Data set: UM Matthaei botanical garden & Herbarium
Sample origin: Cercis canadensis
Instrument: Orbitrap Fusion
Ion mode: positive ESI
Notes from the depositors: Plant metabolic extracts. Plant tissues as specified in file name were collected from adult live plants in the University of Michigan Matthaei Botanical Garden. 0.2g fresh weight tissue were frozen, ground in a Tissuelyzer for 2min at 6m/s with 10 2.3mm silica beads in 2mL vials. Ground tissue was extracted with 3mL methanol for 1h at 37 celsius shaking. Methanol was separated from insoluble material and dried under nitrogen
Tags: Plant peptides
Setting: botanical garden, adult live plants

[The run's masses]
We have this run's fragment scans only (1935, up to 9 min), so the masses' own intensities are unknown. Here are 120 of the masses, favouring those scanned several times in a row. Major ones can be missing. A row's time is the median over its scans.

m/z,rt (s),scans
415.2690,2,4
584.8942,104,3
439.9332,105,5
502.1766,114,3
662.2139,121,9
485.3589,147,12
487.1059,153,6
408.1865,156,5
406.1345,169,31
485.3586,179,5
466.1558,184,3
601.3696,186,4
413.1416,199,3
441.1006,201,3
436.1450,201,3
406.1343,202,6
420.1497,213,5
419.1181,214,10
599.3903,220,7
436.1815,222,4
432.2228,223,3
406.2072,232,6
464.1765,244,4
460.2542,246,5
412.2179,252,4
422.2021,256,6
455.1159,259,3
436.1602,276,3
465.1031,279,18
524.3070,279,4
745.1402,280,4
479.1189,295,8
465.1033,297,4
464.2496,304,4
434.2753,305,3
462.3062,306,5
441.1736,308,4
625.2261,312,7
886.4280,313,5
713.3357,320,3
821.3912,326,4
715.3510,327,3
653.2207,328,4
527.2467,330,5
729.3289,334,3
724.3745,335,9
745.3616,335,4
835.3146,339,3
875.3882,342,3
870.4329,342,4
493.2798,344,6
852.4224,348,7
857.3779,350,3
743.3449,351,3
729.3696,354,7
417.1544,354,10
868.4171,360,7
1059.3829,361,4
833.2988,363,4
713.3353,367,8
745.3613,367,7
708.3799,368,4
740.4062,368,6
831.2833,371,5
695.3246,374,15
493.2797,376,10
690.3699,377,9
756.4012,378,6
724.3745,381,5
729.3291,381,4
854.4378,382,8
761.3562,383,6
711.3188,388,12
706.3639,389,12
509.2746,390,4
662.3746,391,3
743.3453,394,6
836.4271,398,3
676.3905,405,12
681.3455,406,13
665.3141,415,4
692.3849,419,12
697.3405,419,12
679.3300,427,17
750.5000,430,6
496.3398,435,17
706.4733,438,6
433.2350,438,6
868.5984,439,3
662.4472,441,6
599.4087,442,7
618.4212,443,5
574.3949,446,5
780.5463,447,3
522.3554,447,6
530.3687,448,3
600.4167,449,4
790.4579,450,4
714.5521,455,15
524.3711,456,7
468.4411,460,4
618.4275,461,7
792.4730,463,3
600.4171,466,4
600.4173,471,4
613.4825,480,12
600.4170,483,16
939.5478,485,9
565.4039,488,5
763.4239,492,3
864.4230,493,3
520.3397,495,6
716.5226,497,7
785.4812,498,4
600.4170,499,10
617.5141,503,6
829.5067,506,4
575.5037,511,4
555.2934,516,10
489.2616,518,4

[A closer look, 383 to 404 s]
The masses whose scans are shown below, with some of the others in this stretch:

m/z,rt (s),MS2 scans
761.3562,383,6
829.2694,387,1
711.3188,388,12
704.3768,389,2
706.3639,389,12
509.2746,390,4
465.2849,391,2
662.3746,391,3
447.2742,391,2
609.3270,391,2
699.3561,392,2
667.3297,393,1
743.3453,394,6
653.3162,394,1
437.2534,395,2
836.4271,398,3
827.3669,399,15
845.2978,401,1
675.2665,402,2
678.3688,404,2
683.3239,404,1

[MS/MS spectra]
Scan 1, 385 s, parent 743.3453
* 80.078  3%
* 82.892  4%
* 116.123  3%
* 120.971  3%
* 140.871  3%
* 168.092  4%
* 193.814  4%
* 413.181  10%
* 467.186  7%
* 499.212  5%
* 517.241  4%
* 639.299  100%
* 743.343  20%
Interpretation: Ion formula probably C34H56NaO16+.

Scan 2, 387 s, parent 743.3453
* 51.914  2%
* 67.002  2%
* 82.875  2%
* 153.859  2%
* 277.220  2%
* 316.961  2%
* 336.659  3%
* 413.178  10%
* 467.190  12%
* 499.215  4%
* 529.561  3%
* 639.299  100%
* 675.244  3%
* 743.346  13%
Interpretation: Ion formula probably C34H56NaO16+. Confidence 0.54.
Peaks:
m/z 467.190 C21H32NaO10+
m/z 639.299 C30H48NaO13+
m/z 743.346 precursor

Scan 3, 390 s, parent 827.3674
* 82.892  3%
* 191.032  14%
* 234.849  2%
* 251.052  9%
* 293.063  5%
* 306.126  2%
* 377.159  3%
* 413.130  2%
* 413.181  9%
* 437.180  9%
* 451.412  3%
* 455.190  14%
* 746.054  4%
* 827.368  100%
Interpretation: Likely formula C38H60O18 ([M+Na]+, ion C38H60NaO18+). Confidence 0.82.
Peaks:
m/z 191.032 C8H8NaO4+
m/z 293.063 C12H14NaO7+
m/z 306.126 C20H18O3+•
m/z 377.159 C18H26NaO7+
m/z 413.130 C15H25O13+
m/z 413.181 C20H29O9+
m/z 437.180 C20H30NaO9+
m/z 455.190 C20H32NaO10+
m/z 827.368 precursor

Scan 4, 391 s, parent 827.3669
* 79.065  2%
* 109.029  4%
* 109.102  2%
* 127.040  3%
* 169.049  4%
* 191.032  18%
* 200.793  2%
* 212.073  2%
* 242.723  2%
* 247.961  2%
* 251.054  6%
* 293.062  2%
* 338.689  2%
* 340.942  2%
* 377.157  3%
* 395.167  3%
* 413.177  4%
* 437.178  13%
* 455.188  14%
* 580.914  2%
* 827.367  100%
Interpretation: Likely formula C38H60O18 ([M+Na]+, ion C38H60NaO18+). Confidence 0.85.
Peaks:
m/z 109.029 C6H5O2+
m/z 109.102 C8H13+
m/z 127.040 C6H7O3+
m/z 169.049 C8H9O4+
m/z 191.032 C8H8NaO4+
m/z 251.054 C10H12NaO6+
m/z 395.167 C27H23O3+
m/z 413.177 C27H25O4+
m/z 437.178 C29H25O4+
m/z 827.367 precursor

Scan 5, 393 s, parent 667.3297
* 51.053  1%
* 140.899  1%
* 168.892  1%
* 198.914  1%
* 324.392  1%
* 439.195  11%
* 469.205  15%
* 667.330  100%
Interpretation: Ion formula probably C32H52NaO13+. Confidence 0.58.
Peaks:
m/z 439.195 C20H32NaO9+
m/z 469.205 C21H34NaO10+
m/z 667.330 precursor

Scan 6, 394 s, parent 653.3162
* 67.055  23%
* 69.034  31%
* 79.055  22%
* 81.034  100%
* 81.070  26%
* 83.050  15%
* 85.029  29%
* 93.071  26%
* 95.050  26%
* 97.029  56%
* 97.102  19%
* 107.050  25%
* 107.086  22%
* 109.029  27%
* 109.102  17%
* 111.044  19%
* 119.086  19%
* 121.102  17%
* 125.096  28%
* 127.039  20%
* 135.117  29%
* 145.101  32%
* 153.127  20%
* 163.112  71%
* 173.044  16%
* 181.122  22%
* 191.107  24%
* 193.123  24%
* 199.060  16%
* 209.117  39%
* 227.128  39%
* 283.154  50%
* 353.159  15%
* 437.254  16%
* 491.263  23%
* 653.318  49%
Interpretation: Small ions: 145.101 C11H13+, 135.117 C10H15+, 127.039 C6H7O3+, 125.096 C8H13O+, 121.102 C9H13+, 119.086 C9H11+, 111.044 C6H7O2+, 109.102 C8H13+, 109.029 C6H5O2+, 107.086 C8H11+, 107.050 C7H7O+, 97.102 C7H13+, 97.029 C5H5O2+, 95.050 C6H7O+, 93.071 C7H9+, 85.029 C4H5O2+, 83.050 C5H7O+, 81.070 C6H9+, 81.034 C5H5O+, 79.055 C6H7+, 69.034 C4H5O+. Formula: undetermined. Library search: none.

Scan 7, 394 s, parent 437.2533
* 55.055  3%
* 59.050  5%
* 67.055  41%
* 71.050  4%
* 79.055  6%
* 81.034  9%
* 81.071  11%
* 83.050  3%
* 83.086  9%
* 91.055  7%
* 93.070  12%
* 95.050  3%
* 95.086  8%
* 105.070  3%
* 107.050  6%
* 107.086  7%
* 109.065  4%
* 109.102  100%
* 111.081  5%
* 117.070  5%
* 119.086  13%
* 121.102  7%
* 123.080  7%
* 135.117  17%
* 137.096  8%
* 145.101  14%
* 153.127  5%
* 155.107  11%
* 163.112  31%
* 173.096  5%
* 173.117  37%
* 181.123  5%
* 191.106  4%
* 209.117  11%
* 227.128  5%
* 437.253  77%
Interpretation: Ion formula probably C24H37O7+. Confidence 0.59.
Peaks:
m/z 59.050 C3H7O+
m/z 67.055 C5H7+
m/z 71.050 C4H7O+
m/z 79.055 C6H7+
m/z 81.034 C5H5O+
m/z 81.071 C6H9+
m/z 83.086 C6H11+
m/z 91.055 C7H7+
m/z 93.070 C7H9+
m/z 95.086 C7H11+
m/z 107.050 C7H7O+
m/z 107.086 C8H11+
m/z 109.102 C8H13+
m/z 111.081 C7H11O+
m/z 117.070 C9H9+
m/z 119.086 C9H11+
m/z 121.102 C9H13+
m/z 123.080 C8H11O+
m/z 135.117 C10H15+
m/z 137.096 C9H13O+
m/z 145.101 C11H13+
m/z 153.127 C10H17O+
m/z 155.107 C9H15O2+
m/z 163.112 C11H15O+
m/z 173.096 C12H13O+
m/z 173.117 C9H17O3+
m/z 181.123 C11H17O2+
m/z 209.117 C12H17O3+
m/z 227.128 C12H19O4+
m/z 437.253 precursor

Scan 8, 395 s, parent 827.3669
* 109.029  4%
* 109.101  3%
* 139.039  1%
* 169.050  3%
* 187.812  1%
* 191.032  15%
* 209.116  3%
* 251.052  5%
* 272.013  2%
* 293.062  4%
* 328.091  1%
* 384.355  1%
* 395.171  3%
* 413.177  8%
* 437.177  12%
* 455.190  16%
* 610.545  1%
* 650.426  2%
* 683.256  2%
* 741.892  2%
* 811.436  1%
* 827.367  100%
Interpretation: Likely formula C38H60O18 ([M+Na]+, ion C38H60NaO18+). Confidence 0.86.
Peaks:
m/z 109.029 C6H5O2+
m/z 109.101 C8H13+
m/z 139.039 C7H7O3+
m/z 169.050 C8H9O4+
m/z 191.032 C8H8NaO4+
m/z 209.116 C10H18NaO3+
m/z 395.171 C20H27O8+
m/z 413.177 C27H25O4+
m/z 437.177 C29H25O4+
m/z 455.190 C20H32NaO10+
m/z 683.256 C30H44NaO16+
m/z 827.367 precursor

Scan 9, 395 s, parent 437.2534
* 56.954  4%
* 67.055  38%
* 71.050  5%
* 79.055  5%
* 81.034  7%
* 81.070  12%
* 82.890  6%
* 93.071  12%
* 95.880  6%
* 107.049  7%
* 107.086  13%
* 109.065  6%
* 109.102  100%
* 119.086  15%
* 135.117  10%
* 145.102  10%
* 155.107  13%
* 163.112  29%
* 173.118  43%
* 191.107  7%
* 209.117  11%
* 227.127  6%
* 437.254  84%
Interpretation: Ion formula probably C24H37O7+. Confidence 0.59.
Peaks:
m/z 67.055 C5H7+
m/z 71.050 C4H7O+
m/z 79.055 C6H7+
m/z 81.034 C5H5O+
m/z 81.070 C6H9+
m/z 93.071 C7H9+
m/z 107.049 C7H7O+
m/z 107.086 C8H11+
m/z 109.065 C7H9O+
m/z 109.102 C8H13+
m/z 119.086 C9H11+
m/z 135.117 C10H15+
m/z 145.102 C11H13+
m/z 155.107 C9H15O2+
m/z 163.112 C11H15O+
m/z 173.118 C9H17O3+
m/z 191.107 C12H15O2+
m/z 437.254 precursor

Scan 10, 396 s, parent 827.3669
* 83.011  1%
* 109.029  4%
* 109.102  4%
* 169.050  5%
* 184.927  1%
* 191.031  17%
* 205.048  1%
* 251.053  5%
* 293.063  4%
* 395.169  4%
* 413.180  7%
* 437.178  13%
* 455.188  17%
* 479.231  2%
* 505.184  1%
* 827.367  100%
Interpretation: Likely formula C38H60O18 ([M+Na]+, ion C38H60NaO18+). Confidence 0.86.
Peaks:
m/z 83.011 C2H4NaO2+
m/z 109.029 C6H5O2+
m/z 109.102 C8H13+
m/z 169.050 C8H9O4+
m/z 191.031 C8H8NaO4+
m/z 205.048 C9H10NaO4+
m/z 251.053 C10H12NaO6+
m/z 395.169 C18H28NaO8+
m/z 413.180 C18H30NaO9+
m/z 479.231 C25H35O9+
m/z 827.367 precursor

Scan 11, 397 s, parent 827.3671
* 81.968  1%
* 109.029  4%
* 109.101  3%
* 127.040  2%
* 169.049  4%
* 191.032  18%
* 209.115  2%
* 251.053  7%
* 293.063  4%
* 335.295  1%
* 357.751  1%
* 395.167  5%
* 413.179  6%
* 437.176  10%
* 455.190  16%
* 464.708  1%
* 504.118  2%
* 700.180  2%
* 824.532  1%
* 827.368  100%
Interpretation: Likely formula C38H60O18 ([M+Na]+, ion C38H60NaO18+). Confidence 0.86.
Peaks:
m/z 109.029 C6H5O2+
m/z 109.101 C8H13+
m/z 127.040 C6H7O3+
m/z 169.049 C8H9O4+
m/z 191.032 C8H8NaO4+
m/z 209.115 C10H18NaO3+
m/z 251.053 C10H12NaO6+
m/z 335.295 C22H39O2+
m/z 413.179 C18H30NaO9+
m/z 437.176 C29H25O4+
m/z 455.190 C20H32NaO10+
m/z 827.368 precursor

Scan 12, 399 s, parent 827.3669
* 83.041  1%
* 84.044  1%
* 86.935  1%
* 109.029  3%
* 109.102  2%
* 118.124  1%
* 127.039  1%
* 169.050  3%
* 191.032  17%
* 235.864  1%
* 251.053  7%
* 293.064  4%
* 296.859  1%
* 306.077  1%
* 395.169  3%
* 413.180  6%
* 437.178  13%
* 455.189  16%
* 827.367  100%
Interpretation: Likely formula C38H60O18 ([M+Na]+, ion C38H60NaO18+). Confidence 0.86.
Peaks:
m/z 109.029 C6H5O2+
m/z 109.102 C8H13+
m/z 127.039 C6H7O3+
m/z 169.050 C8H9O4+
m/z 191.032 C8H8NaO4+
m/z 251.053 C10H12NaO6+
m/z 293.064 C12H14NaO7+
m/z 395.169 C18H28NaO8+
m/z 413.180 C18H30NaO9+
m/z 827.367 precursor

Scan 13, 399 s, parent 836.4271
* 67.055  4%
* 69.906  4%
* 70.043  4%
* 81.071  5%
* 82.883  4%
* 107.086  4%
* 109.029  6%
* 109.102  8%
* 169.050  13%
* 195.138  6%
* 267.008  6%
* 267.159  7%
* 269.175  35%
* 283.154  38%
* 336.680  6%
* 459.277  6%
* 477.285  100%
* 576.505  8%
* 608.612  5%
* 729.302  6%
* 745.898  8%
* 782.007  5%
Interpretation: Small ions: 109.102 C8H13+, 109.029 C6H5O2+. Formula: undetermined. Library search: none.

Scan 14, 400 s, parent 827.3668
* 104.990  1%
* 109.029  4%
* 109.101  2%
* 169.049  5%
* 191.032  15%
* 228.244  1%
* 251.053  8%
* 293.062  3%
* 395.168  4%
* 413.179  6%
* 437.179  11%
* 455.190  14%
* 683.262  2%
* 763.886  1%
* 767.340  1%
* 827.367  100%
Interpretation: Likely formula C38H60O18 ([M+Na]+, ion C38H60NaO18+). Confidence 0.87.
Peaks:
m/z 109.029 C6H5O2+
m/z 109.101 C8H13+
m/z 169.049 C8H9O4+
m/z 191.032 C8H8NaO4+
m/z 251.053 C10H12NaO6+
m/z 395.168 C18H28NaO8+
m/z 413.179 C18H30NaO9+
m/z 437.179 C20H30NaO9+
m/z 455.190 C20H32NaO10+
m/z 827.367 precursor

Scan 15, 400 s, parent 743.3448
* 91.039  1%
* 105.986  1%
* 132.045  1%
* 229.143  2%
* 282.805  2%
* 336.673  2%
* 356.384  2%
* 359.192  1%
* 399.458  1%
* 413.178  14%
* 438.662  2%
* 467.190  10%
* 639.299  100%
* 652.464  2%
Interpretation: Ion formula probably C34H56NaO16+. Confidence 0.54.
Peaks:
m/z 467.190 C21H32NaO10+
m/z 639.299 C30H48NaO13+

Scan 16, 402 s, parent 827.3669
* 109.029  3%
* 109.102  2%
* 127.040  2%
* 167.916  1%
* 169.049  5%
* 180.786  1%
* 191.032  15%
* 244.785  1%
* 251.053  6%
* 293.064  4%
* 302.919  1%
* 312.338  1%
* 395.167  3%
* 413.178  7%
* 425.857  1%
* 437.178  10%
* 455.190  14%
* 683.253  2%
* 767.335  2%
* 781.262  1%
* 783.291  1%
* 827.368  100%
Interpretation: Likely formula C38H60O18 ([M+Na]+, ion C38H60NaO18+). Confidence 0.86.
Peaks:
m/z 109.029 C6H5O2+
m/z 109.102 C8H13+
m/z 127.040 C6H7O3+
m/z 169.049 C8H9O4+
m/z 191.032 C8H8NaO4+
m/z 251.053 C10H12NaO6+
m/z 293.064 C12H14NaO7+
m/z 395.167 C27H23O3+
m/z 455.190 C20H32NaO10+
m/z 683.253 C30H44NaO16+
m/z 827.368 precursor

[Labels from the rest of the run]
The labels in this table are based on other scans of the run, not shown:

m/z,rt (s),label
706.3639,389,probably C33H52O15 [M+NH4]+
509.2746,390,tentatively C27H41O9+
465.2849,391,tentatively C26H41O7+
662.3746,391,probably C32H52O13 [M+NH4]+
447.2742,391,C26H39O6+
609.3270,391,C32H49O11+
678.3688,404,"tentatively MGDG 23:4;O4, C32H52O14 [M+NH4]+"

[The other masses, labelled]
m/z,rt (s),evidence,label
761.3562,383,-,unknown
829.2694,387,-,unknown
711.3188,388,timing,probably [M+Na]+ of the molecule that gives 706.3639 (C33H52O15)
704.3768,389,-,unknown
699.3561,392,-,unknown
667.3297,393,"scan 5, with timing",probably [M+Na]+ of the molecule that gives 662.3746 (C32H52O13)
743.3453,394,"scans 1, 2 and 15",tentatively C34H56NaO16+
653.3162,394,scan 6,unknown
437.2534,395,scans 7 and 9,tentatively C24H37O7+
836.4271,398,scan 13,unknown
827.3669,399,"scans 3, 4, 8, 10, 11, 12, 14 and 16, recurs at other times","probably C38H60O18 [M+Na]+ (perhaps background, or a peak's tail)"
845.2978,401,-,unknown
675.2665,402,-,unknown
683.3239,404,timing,probably [M+Na]+ of the molecule that gives 678.3688 (tentatively MGDG 23:4;O4)

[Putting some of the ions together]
- At 389 s, 2 masses probably come from one molecule, C33H52O15: 706.3639 [M+NH4]+ and 711.3188 [M+Na]+.
- At 391 s, 2 masses probably come from one molecule, C32H52O13: 662.3746 [M+NH4]+ and 667.3297 [M+Na]+.
- At 404 s, 2 masses probably come from one molecule, tentatively MGDG 23:4;O4 (C32H52O14): 678.3688 [M+NH4]+ and 683.3239 [M+Na]+.